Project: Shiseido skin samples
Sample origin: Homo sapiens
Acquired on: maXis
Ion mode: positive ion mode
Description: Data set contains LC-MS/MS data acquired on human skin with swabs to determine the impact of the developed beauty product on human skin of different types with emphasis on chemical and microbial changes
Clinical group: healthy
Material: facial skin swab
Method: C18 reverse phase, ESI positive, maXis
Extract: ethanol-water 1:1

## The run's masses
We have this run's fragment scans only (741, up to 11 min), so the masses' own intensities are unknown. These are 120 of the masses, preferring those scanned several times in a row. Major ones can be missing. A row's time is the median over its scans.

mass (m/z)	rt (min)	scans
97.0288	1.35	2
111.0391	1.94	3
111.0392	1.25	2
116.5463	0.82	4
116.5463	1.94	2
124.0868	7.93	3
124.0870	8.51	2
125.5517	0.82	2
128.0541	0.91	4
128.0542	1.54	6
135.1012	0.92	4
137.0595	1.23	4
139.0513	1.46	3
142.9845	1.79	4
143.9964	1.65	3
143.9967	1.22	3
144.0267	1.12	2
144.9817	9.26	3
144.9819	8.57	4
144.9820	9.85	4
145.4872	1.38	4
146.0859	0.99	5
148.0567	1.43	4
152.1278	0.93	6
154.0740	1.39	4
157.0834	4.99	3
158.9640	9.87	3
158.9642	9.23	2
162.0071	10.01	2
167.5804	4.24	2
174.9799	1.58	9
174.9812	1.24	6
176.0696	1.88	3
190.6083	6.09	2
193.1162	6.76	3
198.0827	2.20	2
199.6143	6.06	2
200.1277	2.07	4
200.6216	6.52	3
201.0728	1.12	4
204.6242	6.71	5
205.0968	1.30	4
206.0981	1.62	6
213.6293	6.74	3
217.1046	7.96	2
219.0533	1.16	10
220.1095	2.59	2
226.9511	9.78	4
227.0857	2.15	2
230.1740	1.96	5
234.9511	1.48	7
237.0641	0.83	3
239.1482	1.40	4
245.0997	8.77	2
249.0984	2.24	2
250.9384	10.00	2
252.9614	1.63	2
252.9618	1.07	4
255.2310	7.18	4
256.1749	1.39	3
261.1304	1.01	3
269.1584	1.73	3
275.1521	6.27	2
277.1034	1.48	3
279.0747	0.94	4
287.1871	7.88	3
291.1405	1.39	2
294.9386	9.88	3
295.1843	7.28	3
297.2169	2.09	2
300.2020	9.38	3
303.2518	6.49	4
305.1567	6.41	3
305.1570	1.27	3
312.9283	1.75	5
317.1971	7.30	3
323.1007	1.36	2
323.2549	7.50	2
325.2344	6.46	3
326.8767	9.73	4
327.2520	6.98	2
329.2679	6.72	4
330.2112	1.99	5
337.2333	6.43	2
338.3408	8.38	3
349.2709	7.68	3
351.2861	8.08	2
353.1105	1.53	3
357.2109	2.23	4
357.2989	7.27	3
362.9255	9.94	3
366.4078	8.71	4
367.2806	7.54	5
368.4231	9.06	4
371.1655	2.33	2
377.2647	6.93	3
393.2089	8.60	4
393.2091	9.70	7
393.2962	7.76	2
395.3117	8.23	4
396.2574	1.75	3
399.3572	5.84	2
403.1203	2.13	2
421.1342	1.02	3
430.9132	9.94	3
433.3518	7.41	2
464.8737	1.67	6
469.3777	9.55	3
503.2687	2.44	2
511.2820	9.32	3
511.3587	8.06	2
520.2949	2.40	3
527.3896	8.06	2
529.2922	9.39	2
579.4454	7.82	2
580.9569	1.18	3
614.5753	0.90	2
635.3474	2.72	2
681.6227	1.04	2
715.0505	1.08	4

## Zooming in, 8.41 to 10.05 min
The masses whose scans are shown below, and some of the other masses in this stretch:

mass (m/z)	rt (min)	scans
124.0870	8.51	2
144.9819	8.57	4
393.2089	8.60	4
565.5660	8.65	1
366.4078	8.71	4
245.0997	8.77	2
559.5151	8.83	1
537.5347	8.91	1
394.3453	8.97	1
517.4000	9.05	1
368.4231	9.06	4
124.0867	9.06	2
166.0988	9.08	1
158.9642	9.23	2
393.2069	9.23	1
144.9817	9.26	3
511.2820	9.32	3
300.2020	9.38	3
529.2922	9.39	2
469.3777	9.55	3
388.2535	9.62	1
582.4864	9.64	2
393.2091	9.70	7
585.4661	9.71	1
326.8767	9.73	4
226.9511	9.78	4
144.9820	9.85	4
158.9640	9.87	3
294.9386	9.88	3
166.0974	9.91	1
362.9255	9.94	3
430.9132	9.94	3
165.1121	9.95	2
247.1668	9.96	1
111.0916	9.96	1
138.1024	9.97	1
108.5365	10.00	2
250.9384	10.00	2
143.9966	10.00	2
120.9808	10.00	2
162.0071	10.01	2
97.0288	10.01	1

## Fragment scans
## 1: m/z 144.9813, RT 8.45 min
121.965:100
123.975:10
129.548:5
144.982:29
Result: Likely iron adduct ion: FeC3H7NO2+. This scan alone may not settle the call. Confidence 0.93.

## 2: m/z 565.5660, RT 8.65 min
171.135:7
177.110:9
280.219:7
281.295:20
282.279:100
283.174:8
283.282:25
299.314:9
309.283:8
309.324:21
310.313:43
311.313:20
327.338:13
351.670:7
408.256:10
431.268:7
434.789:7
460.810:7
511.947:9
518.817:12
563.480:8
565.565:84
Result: Tentative composition C36H73N2O2+. Confidence 0.59.
Chance of each structure for C36H72N2O2 [M+H]+:
  N-[2-(hexadecanoylamino)ethyl]octadecanamide, CCCCCCCCCCCCCCCCCC(=O)NCCNC(=O)CCCCCCCCCCCCCCC, p=21%
  N-[4-(hexadecanoylamino)butyl]hexadecanamide, CCCCCCCCCCCCCCCC(=O)NCCCCNC(=O)CCCCCCCCCCCCCCC, p=7%
  other, p=72%
Peaks:
  m/z 565.565 precursor
  m/z 327.338 C20H43N2O+
  m/z 310.313 C20H40NO+
  m/z 309.324 C20H41N2+
  m/z 309.283 C20H37O2+
  m/z 282.279 C18H36NO+
  m/z 281.295 C18H37N2+

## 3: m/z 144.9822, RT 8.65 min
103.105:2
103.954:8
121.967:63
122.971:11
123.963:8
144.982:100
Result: Likely inorganic or metal-containing ion. Confidence 0.80.

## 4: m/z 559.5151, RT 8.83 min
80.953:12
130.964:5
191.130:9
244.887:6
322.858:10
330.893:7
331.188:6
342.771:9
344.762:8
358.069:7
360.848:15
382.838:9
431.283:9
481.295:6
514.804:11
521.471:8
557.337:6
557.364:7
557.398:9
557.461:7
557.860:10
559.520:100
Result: Tentative composition C34H68N2NaO2+. This ion alone may not settle the call.

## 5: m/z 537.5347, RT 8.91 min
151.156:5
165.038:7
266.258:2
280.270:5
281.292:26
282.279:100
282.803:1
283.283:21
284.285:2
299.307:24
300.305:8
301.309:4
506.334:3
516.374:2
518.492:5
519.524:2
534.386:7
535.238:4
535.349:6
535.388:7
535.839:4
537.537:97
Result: [M+H]+ of C34H68N2O2; a weak lead is N-[2-(hexadecanoylamino)ethyl]hexadecanamide, CCCCCCCCCCCCCCCC(=O)NCCNC(=O)CCCCCCCCCCCCCCC or something close to it. Confidence 0.65.
Peaks:
  m/z 537.537 precursor
  m/z 299.307 C18H39N2O+
  m/z 282.279 C18H36NO+
  m/z 281.292 C18H37N2+

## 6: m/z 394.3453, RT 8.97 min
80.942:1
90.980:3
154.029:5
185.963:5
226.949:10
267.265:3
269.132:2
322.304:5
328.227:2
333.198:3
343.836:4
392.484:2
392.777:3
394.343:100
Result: Tentative composition C28H44N+. This scan alone may not settle the call.

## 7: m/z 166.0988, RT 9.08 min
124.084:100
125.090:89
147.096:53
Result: Tentative composition C8H12N3O+. This scan alone may not settle the call. Much of the strong signal is not assigned to this ion.

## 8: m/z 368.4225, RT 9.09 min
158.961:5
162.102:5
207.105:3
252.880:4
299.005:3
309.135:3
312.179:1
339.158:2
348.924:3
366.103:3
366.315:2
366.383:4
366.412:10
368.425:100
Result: Tentative composition C25H54N+. This scan alone may not settle the call.

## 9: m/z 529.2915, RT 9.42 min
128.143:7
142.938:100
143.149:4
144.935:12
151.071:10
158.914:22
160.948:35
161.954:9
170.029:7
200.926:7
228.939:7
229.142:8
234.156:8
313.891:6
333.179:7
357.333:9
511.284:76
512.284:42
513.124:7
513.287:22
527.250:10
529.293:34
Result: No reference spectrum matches. No formula scored well. Losses from the precursor: H2O to 511.284. Fragments with one fitting formula: 128.143 C8H18N+.

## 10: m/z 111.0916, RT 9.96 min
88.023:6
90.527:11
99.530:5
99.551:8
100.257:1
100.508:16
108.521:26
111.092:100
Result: Tentative composition C6H11N2+. This scan alone may not settle the call.

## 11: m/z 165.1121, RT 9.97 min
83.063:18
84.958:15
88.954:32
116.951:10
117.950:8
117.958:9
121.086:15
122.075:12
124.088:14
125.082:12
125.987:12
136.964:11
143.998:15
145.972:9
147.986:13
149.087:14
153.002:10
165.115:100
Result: Tentative composition C8H13N4+. This scan alone may not settle the call. Much of the strong signal is not assigned to this ion.

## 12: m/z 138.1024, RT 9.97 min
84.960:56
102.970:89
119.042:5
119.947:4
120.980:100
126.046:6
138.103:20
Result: Ion C7H12N3+, likely [M+H]+ of C7H11N3; structure open. Much of the strong signal is not assigned to this ion.

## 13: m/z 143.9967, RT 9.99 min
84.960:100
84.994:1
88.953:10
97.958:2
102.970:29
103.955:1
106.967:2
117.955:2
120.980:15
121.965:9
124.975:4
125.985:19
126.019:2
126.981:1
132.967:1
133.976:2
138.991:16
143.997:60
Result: Likely inorganic or metal-containing ion. Confidence 0.80.

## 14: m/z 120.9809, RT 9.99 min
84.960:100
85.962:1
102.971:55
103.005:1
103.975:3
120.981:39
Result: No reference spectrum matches. No formula scored well. Losses from the precursor: H2O to 102.971, 2 H2O to 84.960.

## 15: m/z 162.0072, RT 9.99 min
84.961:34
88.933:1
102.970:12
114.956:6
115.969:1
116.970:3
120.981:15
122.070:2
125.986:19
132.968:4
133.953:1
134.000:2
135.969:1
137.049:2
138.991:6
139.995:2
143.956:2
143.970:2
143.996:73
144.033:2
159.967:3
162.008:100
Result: Likely inorganic or metal-containing ion. Confidence 0.80.

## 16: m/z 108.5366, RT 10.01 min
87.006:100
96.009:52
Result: Likely inorganic or metal-containing ion. This scan alone may not settle the call. Confidence 0.78.

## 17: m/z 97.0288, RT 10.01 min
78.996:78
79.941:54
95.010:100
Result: Tentative composition C5H5O2+.

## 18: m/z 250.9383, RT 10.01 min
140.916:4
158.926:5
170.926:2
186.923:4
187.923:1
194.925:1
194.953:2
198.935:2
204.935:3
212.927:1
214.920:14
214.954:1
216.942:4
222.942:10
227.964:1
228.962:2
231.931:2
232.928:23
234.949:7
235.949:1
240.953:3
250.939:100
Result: Likely inorganic or metal-containing ion. Confidence 0.80.

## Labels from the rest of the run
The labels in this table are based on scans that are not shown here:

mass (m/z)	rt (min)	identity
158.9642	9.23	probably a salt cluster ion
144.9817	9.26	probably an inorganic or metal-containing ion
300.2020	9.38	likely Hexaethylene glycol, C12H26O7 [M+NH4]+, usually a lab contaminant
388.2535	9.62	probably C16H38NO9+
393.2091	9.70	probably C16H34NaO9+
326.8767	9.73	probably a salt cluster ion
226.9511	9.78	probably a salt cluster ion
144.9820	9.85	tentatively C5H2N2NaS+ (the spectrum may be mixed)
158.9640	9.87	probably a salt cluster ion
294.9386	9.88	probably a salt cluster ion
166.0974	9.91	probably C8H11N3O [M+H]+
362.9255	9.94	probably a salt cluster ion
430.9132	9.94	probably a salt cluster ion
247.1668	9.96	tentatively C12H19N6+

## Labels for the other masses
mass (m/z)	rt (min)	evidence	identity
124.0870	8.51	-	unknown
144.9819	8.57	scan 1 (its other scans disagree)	probably an iron adduct ion
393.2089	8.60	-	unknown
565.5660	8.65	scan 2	tentatively C36H73N2O2+
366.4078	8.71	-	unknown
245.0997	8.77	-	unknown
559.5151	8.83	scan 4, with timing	probably [M+Na]+ of the molecule that gives 537.5347 (tentatively N-[2-(hexadecanoylamino)ethyl]hexadecanamide or an isomer), usually a lab contaminant
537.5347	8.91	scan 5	tentatively N-[2-(hexadecanoylamino)ethyl]hexadecanamide or an isomer, C34H68N2O2 [M+H]+, usually a lab contaminant
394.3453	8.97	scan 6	tentatively C28H44N+
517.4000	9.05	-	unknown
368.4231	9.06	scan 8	tentatively C25H54N+
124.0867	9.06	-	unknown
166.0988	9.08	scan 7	tentatively C8H12N3O+ (the spectrum may be mixed)
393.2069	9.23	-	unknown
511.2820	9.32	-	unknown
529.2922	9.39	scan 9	unknown
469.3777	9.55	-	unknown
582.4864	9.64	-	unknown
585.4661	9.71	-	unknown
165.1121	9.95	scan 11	tentatively C8H13N4+ (the spectrum may be mixed)
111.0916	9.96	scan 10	tentatively C6H11N2+
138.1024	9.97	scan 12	probably C7H11N3 [M+H]+ (the spectrum may be mixed)
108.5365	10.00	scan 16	probably an inorganic or metal-containing ion
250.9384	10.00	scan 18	probably an inorganic or metal-containing ion
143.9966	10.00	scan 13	probably an inorganic or metal-containing ion
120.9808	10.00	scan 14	unknown
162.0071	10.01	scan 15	probably an inorganic or metal-containing ion
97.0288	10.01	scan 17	tentatively C5H5O2+

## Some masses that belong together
- At 8.91 min, 2 masses probably come from one molecule, tentatively N-[2-(hexadecanoylamino)ethyl]hexadecanamide or an isomer (C34H68N2O2), usually a lab contaminant: 537.5347 [M+H]+ and 559.5151 [M+Na]+.